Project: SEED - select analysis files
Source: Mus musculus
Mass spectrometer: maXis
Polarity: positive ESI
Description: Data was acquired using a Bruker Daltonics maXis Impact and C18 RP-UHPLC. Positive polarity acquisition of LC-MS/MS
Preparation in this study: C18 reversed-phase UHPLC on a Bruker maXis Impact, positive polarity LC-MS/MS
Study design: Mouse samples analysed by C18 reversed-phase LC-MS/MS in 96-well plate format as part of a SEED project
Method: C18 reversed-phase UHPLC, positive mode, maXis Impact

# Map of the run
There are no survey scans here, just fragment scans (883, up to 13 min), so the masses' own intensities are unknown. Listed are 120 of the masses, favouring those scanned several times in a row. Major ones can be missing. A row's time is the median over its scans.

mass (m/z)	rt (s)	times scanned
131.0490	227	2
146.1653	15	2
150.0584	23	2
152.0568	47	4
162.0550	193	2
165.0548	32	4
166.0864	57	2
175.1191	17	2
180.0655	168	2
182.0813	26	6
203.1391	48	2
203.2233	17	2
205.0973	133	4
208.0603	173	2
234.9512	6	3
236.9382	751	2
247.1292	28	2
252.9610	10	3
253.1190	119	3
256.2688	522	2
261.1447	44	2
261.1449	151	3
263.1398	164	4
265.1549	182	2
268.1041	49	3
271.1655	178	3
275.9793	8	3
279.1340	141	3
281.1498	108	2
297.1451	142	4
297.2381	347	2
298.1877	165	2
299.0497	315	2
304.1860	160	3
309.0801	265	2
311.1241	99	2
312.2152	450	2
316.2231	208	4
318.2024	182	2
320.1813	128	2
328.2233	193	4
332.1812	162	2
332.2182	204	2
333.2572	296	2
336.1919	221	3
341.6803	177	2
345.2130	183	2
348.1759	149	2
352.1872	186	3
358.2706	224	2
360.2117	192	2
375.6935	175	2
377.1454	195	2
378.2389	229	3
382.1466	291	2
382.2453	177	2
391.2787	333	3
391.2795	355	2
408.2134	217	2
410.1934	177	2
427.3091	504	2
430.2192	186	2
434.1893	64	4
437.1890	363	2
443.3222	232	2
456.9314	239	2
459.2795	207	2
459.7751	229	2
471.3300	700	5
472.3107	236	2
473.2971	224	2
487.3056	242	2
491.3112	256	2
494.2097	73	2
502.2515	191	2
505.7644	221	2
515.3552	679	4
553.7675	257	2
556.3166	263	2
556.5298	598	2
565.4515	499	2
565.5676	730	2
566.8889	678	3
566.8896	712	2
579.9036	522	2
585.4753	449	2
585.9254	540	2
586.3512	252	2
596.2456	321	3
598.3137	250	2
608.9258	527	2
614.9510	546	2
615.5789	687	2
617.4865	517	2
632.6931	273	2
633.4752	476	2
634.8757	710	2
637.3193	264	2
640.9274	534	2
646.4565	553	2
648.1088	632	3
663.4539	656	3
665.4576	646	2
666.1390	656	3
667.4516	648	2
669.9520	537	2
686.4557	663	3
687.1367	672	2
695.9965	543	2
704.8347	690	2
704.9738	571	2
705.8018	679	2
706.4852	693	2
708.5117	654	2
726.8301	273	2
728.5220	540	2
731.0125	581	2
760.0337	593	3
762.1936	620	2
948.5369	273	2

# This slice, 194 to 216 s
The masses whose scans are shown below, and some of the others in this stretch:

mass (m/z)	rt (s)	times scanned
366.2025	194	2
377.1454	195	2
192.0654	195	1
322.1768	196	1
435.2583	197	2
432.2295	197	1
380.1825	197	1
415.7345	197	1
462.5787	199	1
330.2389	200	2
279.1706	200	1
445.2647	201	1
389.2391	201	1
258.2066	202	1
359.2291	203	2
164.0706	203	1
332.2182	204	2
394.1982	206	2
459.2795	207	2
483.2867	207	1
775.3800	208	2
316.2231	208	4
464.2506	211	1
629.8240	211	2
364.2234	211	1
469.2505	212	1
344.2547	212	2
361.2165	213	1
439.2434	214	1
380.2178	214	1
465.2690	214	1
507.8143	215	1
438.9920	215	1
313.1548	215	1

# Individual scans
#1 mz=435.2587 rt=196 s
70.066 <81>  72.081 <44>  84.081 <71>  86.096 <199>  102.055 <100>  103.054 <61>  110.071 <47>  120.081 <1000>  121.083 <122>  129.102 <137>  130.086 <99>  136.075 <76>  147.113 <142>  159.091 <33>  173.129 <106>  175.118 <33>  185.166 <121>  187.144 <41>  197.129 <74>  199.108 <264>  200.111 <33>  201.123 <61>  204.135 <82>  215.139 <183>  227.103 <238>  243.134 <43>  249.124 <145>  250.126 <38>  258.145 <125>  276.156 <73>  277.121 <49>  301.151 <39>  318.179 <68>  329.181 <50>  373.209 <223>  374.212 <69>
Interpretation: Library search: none. No formula scored well. By mass alone: 173.129 C8H17N2O2+, 147.113 C6H15N2O2+, 130.086 C6H12NO2+, 129.102 C6H13N2O+, 103.054 C8H7+, 102.055 C4H8NO2+, 86.096 C5H12N+, 84.081 C5H10N+. Possible markers: 86.096 (leucine or isoleucine immonium).

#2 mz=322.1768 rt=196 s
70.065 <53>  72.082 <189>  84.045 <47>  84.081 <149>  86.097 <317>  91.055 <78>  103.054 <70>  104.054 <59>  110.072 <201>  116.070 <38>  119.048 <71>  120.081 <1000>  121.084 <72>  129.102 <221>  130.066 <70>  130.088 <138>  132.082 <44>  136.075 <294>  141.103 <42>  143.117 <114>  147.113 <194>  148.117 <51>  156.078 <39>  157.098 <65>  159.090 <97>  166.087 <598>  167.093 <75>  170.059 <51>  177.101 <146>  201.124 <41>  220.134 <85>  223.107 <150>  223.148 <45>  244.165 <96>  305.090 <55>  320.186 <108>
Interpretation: Likely formula C16H23N3O4 ([M+H]+, ion C16H24N3O4+). Confidence 0.82.
Assigned peaks: 70.065 = C4H8N+; 84.045 = C4H6NO+; 84.081 = C5H10N+; 86.097 = C5H12N+; 91.055 = C7H7+; 103.054 = C8H7+; 110.072 = C5H8N3+; 119.048 = C8H7O+; 129.102 = C6H13N2O+; 136.075 = C8H10NO+; 143.117 = C7H15N2O+; 147.113 = C6H15N2O2+; 166.087 = C9H12NO2+; 170.059 = C11H8NO+; 177.101 = C10H13N2O+; 201.124 = C9H17N2O3+; 220.134 = C13H18NO2+; 223.107 = C11H15N2O3+ (loss of C5H9NO)

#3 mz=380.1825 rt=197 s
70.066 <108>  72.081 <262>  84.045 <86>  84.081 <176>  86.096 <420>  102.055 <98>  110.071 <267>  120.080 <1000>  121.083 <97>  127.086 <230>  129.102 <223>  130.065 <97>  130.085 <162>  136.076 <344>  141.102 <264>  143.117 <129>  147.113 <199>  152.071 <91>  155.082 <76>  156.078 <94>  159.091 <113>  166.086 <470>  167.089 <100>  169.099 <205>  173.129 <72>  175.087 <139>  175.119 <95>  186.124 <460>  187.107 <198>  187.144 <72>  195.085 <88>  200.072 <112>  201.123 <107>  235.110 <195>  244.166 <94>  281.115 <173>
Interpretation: Likely formula C18H25N3O6 ([M+H]+, ion C18H26N3O6+). Confidence 0.97.
Structure candidates for C18H25N3O6 [M+H]+, most likely first: 0.18 Val-Asp-Phe, CC(C)C(N)C(=O)NC(CC(=O)O)C(=O)NC(Cc1ccccc1)C(=O)O; 0.82 something else
Assigned peaks: 70.066 = C4H8N+; 72.081 = C4H10N+; 84.045 = C4H6NO+; 84.081 = C5H10N+; 86.096 = C5H12N+; 102.055 = C4H8NO2+; 110.071 = C5H8N3+; 127.086 = C6H11N2O+; 129.102 = C6H13N2O+; 130.065 = C9H8N+; 130.085 = C6H12NO2+; 136.076 = C8H10NO+; 141.102 = C7H13N2O+; 143.117 = C7H15N2O+; 147.113 = C6H15N2O2+; 152.071 = C8H10NO2+; 155.082 = C7H11N2O2+; 156.078 = C6H10N3O2+; 159.091 = C10H11N2+; 166.086 = C9H12NO2+; 173.129 = C8H17N2O2+; 175.087 = C10H11N2O+; 186.124 = C8H16N3O2+; 187.107 = C8H15N2O3+; 187.144 = C9H19N2O2+; 201.123 = C9H17N2O3+; 235.110 = C15H13N3+•; 244.166 = C11H22N3O3+; 281.115 = C16H15N3O2+•

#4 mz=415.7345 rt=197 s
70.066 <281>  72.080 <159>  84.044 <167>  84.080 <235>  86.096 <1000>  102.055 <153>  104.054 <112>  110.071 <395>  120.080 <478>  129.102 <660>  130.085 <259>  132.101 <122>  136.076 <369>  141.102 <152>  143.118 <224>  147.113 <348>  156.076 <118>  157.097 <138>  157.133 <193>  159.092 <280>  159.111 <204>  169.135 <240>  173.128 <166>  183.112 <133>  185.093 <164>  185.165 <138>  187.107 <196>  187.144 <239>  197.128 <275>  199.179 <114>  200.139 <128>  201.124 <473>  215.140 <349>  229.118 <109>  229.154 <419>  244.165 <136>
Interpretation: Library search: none. No formula scored well. By mass alone: 157.097 C7H13N2O2+, 156.076 C6H10N3O2+, 147.113 C6H15N2O2+, 136.076 C8H10NO+, 129.102 C6H13N2O+, 110.071 C5H8N3+, 102.055 C4H8NO2+, 86.096 C5H12N+, 84.080 C5H10N+, 84.044 C4H6NO+, 72.080 C4H10N+. Possible markers: 136.076 (tyrosine immonium), 110.071 (histidine immonium), 86.096 (leucine or isoleucine immonium).

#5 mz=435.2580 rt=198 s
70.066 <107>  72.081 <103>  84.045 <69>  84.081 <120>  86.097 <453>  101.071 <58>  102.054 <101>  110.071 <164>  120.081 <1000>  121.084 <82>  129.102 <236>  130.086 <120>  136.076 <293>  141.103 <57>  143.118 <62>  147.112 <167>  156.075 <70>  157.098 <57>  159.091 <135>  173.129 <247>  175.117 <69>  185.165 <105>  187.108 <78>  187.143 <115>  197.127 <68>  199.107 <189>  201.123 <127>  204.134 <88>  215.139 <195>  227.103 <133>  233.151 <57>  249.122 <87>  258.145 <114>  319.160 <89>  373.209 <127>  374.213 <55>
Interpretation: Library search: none. No formula scored well. By mass alone: 159.091 C10H11N2+, 147.112 C6H15N2O2+, 143.118 C7H15N2O+, 141.103 C7H13N2O+, 136.076 C8H10NO+, 130.086 C6H12NO2+, 129.102 C6H13N2O+, 110.071 C5H8N3+, 102.054 C4H8NO2+, 101.071 C4H9N2O+, 86.097 C5H12N+, 84.081 C5H10N+, 84.045 C4H6NO+, 72.081 C4H10N+. Possible markers: 136.076 (tyrosine immonium), 110.071 (histidine immonium), 86.097 (leucine or isoleucine immonium).

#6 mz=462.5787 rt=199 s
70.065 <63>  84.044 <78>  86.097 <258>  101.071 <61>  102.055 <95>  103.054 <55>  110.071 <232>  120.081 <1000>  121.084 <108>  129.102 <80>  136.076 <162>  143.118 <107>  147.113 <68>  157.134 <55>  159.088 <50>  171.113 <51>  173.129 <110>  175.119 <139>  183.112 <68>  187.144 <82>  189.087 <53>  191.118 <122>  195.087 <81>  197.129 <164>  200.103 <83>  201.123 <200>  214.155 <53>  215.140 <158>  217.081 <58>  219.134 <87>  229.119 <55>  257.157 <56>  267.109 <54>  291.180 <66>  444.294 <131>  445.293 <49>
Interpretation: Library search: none. No formula scored well. By mass alone: 173.129 C8H17N2O2+, 171.113 C8H15N2O2+, 157.134 C8H17N2O+, 143.118 C7H15N2O+, 136.076 C8H10NO+, 129.102 C6H13N2O+, 110.071 C5H8N3+, 103.054 C8H7+, 102.055 C4H8NO2+, 101.071 C4H9N2O+, 86.097 C5H12N+, 84.044 C4H6NO+, 70.065 C4H8N+. Possible markers: 136.076 (tyrosine immonium), 110.071 (histidine immonium), 86.097 (leucine or isoleucine immonium).

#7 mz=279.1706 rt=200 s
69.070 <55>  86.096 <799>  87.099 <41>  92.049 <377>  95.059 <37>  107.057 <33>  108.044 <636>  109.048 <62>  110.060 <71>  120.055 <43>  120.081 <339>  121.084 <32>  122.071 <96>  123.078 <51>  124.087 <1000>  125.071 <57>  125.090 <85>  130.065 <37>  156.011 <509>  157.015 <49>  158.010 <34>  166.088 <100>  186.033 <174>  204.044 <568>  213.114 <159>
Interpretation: Ion formula C15H23N2O3+; adduct and structure open.

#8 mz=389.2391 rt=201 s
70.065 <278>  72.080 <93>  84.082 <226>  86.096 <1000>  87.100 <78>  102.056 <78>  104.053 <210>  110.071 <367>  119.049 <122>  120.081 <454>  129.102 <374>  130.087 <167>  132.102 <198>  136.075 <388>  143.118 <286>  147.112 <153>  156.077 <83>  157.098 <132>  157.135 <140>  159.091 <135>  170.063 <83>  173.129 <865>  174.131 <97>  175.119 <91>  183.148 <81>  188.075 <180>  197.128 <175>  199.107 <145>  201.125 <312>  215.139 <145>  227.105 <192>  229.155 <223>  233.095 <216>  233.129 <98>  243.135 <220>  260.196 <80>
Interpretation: Tentative composition C17H33N4O6+. Confidence 0.56.
Assigned peaks: 70.065 = C4H8N+; 86.096 = C5H12N+; 110.071 = C5H8N3+; 119.049 = C8H7O+; 129.102 = C6H13N2O+; 130.087 = C6H12NO2+; 132.102 = C6H14NO2+; 136.075 = C8H10NO+; 143.118 = C7H15N2O+; 147.112 = C6H15N2O2+; 156.077 = C6H10N3O2+; 157.098 = C7H13N2O2+; 159.091 = C10H11N2+; 173.129 = C8H17N2O2+; 175.119 = C6H15N4O2+; 197.128 = C10H17N2O2+; 199.107 = C9H15N2O3+; 215.139 = C10H19N2O3+; 229.155 = C11H21N2O3+; 243.135 = C11H19N2O4+; 260.196 = C12H26N3O3+

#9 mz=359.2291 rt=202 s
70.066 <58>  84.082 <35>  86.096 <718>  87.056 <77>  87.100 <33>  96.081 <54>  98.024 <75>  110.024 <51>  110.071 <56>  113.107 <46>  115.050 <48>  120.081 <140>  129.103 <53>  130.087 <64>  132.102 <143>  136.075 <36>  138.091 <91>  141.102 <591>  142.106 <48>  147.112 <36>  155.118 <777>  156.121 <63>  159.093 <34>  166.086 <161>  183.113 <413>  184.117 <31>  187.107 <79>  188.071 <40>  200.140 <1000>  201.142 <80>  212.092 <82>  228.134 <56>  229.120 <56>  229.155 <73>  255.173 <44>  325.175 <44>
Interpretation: Likely formula C16H30N4O5 ([M+H]+, ion C16H31N4O5+). Confidence 0.98. Class: Polypeptides.
Assigned peaks: 86.096 = C5H12N+; 87.056 = C3H7N2O+; 96.081 = C6H10N+; 98.024 = C4H4NO2+; 110.024 = C5H4NO2+; 110.071 = C5H8N3+; 113.107 = C6H13N2+; 115.050 = C4H7N2O2+; 129.103 = C6H13N2O+; 130.087 = C6H12NO2+; 132.102 = C6H14NO2+; 138.091 = C8H12NO+; 141.102 = C7H13N2O+; 155.118 = C8H15N2O+; 166.086 = C9H12NO2+; 183.113 = C9H15N2O2+; 187.107 = C8H15N2O3+; 200.140 = C9H18N3O2+; 212.092 = C10H14NO4+; 228.134 = C10H18N3O3+; 229.155 = C11H21N2O3+

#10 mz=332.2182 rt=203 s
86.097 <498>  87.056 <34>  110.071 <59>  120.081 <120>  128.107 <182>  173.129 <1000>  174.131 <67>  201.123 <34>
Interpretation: Likely formula C15H29N3O5 ([M+H]+, ion C15H30N3O5+). Confidence 0.96.
Structure candidates for C15H29N3O5 [M+H]+, most likely first: 0.16 Ser-Ile-Ile, CCC(C)C(NC(=O)C(NC(=O)C(N)CO)C(C)CC)C(=O)O; 0.10 Ser-Ile-Leu, CCC(C)C(NC(=O)C(N)CO)C(=O)NC(CC(C)C)C(=O)O; 0.04 Ser-Leu-Leu, CC(C)CC(NC(=O)C(CC(C)C)NC(=O)C(N)CO)C(=O)O; 0.04 Ser-Leu-Ile, CCC(C)C(NC(=O)C(CC(C)C)NC(=O)C(N)CO)C(=O)O; 0.66 something else
Assigned peaks: 86.097 = C5H12N+; 110.071 = C5H8N3+; 128.107 = C7H14NO+; 173.129 = C8H17N2O2+

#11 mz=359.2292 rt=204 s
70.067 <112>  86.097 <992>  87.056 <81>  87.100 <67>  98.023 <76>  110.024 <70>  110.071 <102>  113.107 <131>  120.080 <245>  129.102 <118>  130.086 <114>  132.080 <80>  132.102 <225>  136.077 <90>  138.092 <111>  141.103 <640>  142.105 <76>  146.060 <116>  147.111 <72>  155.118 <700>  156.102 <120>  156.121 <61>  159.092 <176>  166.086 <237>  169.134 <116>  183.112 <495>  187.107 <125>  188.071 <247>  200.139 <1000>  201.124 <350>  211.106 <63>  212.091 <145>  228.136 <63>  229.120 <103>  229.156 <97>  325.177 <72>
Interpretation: [M+H]+ of C16H30N4O5; a weak lead is Asn-Ile-Leu, CCC(C)C(NC(=O)C(N)CC(N)=O)C(=O)NC(CC(C)C)C(=O)O or something close to it. Confidence 0.52. Class: Polypeptides.
Assigned peaks: 86.097 = C5H12N+; 87.056 = C3H7N2O+; 98.023 = C4H4NO2+; 110.024 = C5H4NO2+; 110.071 = C5H8N3+; 113.107 = C6H13N2+; 129.102 = C6H13N2O+; 130.086 = C6H12NO2+; 132.080 = C9H10N+; 132.102 = C6H14NO2+; 138.092 = C8H12NO+; 141.103 = C7H13N2O+; 146.060 = C9H8NO+; 155.118 = C8H15N2O+; 156.102 = C8H14NO2+; 159.092 = C10H11N2+; 166.086 = C9H12NO2+; 169.134 = C9H17N2O+; 183.112 = C9H15N2O2+; 187.107 = C8H15N2O3+; 188.071 = C11H10NO2+; 200.139 = C9H18N3O2+; 212.091 = C10H14NO4+; 229.156 = C11H21N2O3+

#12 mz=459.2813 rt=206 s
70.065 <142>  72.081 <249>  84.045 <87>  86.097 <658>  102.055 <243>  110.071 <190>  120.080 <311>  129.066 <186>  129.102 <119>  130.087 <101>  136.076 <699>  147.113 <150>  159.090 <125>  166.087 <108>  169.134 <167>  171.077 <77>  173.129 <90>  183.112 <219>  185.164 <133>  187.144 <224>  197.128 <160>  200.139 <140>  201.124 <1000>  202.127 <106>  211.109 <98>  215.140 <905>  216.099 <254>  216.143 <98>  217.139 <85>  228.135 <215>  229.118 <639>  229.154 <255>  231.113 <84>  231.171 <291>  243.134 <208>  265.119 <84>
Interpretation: Likely formula C21H38N4O7 ([M+H]+, ion C21H39N4O7+). Confidence 0.87.
Assigned peaks: 70.065 = C4H8N+; 72.081 = C4H10N+; 84.045 = C4H6NO+; 86.097 = C5H12N+; 102.055 = C4H8NO2+; 110.071 = C5H8N3+; 129.066 = C5H9N2O2+; 129.102 = C6H13N2O+; 130.087 = C6H12NO2+; 136.076 = C8H10NO+; 147.113 = C6H15N2O2+; 166.087 = C9H12NO2+; 169.134 = C9H17N2O+; 171.077 = C7H11N2O3+; 173.129 = C8H17N2O2+; 183.112 = C9H15N2O2+; 185.164 = C10H21N2O+; 187.144 = C9H19N2O2+; 197.128 = C10H17N2O2+; 200.139 = C9H18N3O2+; 201.124 = C9H17N2O3+; 215.140 = C10H19N2O3+; 228.135 = C10H18N3O3+; 229.118 = C10H17N2O4+; 229.154 = C11H21N2O3+; 231.113 = C13H15N2O2+; 231.171 = C11H23N2O3+; 243.134 = C11H19N2O4+

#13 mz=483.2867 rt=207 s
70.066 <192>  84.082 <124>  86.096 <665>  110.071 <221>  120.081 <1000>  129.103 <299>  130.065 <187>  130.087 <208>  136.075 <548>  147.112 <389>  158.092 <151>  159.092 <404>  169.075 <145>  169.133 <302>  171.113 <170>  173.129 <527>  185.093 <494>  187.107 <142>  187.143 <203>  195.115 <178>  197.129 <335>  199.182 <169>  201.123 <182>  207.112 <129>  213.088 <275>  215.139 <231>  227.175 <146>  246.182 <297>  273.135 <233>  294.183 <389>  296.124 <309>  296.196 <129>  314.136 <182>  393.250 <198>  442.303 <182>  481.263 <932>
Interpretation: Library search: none. No formula scored well. By mass alone: 171.113 C8H15N2O2+, 159.092 C10H11N2+, 158.092 C6H12N3O2+, 147.112 C6H15N2O2+, 130.065 C9H8N+, 110.071 C5H8N3+, 86.096 C5H12N+. Possible markers: 159.092 (tryptophan immonium), 130.065 (indole methylene), 110.071 (histidine immonium).

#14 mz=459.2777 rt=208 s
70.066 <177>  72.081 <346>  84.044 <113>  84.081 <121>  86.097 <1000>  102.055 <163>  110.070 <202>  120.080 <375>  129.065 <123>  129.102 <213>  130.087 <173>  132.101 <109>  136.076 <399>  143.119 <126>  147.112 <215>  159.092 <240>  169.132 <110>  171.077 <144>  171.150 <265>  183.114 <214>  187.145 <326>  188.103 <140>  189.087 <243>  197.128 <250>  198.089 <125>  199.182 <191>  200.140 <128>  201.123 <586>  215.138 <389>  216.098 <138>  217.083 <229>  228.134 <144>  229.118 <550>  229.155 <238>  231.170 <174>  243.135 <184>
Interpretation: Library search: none. No formula scored well. By mass alone: 171.150 C9H19N2O+, 159.092 C10H11N2+, 147.112 C6H15N2O2+, 143.119 C7H15N2O+, 136.076 C8H10NO+, 130.087 C6H12NO2+, 129.102 C6H13N2O+, 129.065 C5H9N2O2+, 102.055 C4H8NO2+, 86.097 C5H12N+, 84.081 C5H10N+, 84.044 C4H6NO+, 72.081 C4H10N+, 70.066 C4H8N+. Possible markers: 159.092 (tryptophan immonium), 136.076 (tyrosine immonium), 86.097 (leucine or isoleucine immonium).

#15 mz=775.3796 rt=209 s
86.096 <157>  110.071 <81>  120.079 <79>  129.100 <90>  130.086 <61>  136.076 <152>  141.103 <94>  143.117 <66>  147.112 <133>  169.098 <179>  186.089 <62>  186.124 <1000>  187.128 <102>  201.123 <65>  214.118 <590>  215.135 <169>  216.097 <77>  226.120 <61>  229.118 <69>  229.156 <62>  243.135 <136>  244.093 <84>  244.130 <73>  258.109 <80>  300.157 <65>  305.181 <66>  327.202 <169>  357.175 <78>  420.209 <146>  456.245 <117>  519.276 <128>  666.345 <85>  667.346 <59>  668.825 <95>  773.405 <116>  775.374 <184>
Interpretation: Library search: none. No formula scored well. By mass alone: 141.103 C7H13N2O+, 136.076 C8H10NO+, 130.086 C6H12NO2+, 110.071 C5H8N3+, 86.096 C5H12N+. Possible markers: 136.076 (tyrosine immonium), 86.096 (leucine or isoleucine immonium).

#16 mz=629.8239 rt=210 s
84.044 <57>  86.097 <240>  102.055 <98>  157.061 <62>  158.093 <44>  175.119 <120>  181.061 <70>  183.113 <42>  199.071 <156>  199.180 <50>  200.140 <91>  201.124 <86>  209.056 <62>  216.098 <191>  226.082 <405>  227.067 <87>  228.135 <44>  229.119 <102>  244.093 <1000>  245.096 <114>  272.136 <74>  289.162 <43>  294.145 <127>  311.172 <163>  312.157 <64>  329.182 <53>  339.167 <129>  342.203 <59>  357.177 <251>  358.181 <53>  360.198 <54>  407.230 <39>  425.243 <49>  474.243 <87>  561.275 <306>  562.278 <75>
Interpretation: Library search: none. No formula scored well. By mass alone: 157.061 C6H9N2O3+, 102.055 C4H8NO2+, 86.097 C5H12N+, 84.044 C4H6NO+. Possible markers: 86.097 (leucine or isoleucine immonium).

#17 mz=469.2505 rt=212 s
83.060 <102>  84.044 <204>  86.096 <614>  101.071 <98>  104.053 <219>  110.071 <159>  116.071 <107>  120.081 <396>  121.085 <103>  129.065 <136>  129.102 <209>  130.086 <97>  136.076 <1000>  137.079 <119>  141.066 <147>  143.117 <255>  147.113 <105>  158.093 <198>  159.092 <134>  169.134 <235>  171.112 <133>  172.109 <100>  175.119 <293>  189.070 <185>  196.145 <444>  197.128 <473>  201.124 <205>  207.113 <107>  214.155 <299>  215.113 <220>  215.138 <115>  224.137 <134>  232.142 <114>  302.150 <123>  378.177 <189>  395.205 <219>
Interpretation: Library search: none. Formula candidates: C18H37N4O10+, score 0.13. By mass alone: 169.134 C9H17N2O+, 159.092 C10H11N2+, 147.113 C6H15N2O2+, 141.066 C6H9N2O2+, 136.076 C8H10NO+, 130.086 C6H12NO2+, 116.071 C5H10NO2+, 110.071 C5H8N3+, 101.071 C4H9N2O+, 86.096 C5H12N+, 84.044 C4H6NO+, 83.060 C4H7N2+. Possible markers: 136.076 (tyrosine immonium), 110.071 (histidine immonium), 86.096 (leucine or isoleucine immonium).

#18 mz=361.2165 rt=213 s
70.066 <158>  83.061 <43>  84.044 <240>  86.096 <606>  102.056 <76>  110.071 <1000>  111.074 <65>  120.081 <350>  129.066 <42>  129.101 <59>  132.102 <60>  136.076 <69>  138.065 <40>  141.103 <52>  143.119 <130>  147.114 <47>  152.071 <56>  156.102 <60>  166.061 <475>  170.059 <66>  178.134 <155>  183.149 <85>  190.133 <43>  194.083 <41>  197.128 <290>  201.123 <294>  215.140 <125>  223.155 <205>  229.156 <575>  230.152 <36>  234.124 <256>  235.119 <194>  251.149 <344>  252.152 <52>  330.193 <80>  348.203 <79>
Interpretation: Tentative composition C16H30N3O6+. What was isolated is the M+1 isotope of that ion. Confidence 0.72.

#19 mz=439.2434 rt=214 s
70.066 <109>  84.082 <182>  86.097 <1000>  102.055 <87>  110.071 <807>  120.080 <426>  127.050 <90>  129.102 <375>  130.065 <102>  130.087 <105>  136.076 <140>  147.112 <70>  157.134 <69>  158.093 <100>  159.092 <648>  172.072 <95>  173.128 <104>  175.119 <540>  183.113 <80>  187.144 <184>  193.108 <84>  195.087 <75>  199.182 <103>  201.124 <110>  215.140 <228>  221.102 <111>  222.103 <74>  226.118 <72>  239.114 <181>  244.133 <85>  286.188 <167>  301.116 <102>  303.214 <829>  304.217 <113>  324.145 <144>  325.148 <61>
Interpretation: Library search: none. No formula scored well. By mass alone: 172.072 C6H10N3O3+, 159.092 C10H11N2+, 136.076 C8H10NO+, 130.087 C6H12NO2+, 130.065 C9H8N+, 127.050 C5H7N2O2+, 110.071 C5H8N3+, 102.055 C4H8NO2+, 86.097 C5H12N+. Possible markers: 159.092 (tryptophan immonium), 110.071 (histidine immonium), 86.097 (leucine or isoleucine immonium).

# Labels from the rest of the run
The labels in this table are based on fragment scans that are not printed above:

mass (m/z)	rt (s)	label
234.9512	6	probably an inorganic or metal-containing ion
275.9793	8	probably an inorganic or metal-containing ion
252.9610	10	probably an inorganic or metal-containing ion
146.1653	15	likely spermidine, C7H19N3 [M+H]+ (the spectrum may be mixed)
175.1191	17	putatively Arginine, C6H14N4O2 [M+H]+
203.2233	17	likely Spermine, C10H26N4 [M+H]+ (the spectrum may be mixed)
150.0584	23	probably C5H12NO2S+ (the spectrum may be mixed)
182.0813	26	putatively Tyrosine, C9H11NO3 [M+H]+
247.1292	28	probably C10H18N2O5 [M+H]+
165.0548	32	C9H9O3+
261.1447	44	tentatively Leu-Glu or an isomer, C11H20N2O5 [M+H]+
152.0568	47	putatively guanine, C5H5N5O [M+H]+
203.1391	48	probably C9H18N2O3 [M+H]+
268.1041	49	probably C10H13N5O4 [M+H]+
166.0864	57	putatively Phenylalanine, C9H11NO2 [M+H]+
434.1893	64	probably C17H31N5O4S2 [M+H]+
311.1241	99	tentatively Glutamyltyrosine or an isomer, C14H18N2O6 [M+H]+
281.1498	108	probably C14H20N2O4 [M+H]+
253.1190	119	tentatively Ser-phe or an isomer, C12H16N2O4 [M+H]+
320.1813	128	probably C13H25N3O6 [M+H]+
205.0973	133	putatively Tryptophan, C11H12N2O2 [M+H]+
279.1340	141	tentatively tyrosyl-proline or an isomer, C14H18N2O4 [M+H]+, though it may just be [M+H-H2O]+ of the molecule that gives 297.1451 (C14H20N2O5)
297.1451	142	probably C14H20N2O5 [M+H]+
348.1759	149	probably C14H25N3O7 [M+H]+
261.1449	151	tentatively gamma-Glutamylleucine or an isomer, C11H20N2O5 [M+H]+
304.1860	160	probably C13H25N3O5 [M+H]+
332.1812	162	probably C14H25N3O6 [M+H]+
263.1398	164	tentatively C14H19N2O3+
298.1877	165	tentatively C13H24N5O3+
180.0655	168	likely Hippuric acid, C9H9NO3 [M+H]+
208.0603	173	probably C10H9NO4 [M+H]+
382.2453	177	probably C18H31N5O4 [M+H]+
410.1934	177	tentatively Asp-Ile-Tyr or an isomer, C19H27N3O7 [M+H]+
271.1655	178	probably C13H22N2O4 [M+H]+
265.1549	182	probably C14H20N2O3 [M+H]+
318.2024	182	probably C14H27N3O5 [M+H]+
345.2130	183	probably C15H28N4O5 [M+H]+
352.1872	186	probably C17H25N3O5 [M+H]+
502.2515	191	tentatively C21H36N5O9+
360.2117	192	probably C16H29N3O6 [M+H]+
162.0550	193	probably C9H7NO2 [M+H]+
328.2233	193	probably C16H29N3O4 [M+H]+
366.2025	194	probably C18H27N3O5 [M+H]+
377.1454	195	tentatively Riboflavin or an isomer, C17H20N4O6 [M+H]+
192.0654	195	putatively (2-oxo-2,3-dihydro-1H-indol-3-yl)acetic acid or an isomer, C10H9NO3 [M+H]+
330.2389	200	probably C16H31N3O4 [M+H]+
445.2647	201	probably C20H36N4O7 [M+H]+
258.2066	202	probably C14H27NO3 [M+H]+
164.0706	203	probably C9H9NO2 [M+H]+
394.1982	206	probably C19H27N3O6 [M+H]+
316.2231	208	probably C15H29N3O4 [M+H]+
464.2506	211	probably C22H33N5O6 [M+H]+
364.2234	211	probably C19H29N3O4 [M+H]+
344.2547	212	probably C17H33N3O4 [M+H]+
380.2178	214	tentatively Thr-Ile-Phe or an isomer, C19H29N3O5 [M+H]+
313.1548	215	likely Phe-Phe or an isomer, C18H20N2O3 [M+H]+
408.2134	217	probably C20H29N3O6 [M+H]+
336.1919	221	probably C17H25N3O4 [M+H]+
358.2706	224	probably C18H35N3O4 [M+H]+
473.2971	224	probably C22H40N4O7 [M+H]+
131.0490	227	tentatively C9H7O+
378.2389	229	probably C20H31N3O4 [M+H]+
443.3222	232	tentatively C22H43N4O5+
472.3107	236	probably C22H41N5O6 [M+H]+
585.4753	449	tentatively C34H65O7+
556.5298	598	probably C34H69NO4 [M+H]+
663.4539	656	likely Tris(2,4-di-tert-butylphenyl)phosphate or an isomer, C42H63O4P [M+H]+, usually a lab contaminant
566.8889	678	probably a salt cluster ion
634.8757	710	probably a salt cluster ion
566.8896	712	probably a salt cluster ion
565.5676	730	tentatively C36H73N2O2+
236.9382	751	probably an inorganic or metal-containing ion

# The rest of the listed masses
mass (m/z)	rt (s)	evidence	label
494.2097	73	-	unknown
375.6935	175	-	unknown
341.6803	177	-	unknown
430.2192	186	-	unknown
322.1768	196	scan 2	probably C16H23N3O4 [M+H]+
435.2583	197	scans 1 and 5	unknown
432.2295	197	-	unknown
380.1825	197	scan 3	probably C18H25N3O6 [M+H]+
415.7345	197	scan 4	unknown
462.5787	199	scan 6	unknown
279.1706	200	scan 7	probably C15H23N2O3+
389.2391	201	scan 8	tentatively C17H33N4O6+
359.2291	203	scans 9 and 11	tentatively Asn-Ile-Leu or an isomer, C16H30N4O5 [M+H]+
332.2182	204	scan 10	probably C15H29N3O5 [M+H]+
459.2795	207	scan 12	probably C21H38N4O7 [M+H]+
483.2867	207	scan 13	unknown
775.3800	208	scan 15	unknown
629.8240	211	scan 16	unknown
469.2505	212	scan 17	unknown
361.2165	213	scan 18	perhaps an isotope peak of C16H30N3O6+
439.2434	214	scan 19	unknown
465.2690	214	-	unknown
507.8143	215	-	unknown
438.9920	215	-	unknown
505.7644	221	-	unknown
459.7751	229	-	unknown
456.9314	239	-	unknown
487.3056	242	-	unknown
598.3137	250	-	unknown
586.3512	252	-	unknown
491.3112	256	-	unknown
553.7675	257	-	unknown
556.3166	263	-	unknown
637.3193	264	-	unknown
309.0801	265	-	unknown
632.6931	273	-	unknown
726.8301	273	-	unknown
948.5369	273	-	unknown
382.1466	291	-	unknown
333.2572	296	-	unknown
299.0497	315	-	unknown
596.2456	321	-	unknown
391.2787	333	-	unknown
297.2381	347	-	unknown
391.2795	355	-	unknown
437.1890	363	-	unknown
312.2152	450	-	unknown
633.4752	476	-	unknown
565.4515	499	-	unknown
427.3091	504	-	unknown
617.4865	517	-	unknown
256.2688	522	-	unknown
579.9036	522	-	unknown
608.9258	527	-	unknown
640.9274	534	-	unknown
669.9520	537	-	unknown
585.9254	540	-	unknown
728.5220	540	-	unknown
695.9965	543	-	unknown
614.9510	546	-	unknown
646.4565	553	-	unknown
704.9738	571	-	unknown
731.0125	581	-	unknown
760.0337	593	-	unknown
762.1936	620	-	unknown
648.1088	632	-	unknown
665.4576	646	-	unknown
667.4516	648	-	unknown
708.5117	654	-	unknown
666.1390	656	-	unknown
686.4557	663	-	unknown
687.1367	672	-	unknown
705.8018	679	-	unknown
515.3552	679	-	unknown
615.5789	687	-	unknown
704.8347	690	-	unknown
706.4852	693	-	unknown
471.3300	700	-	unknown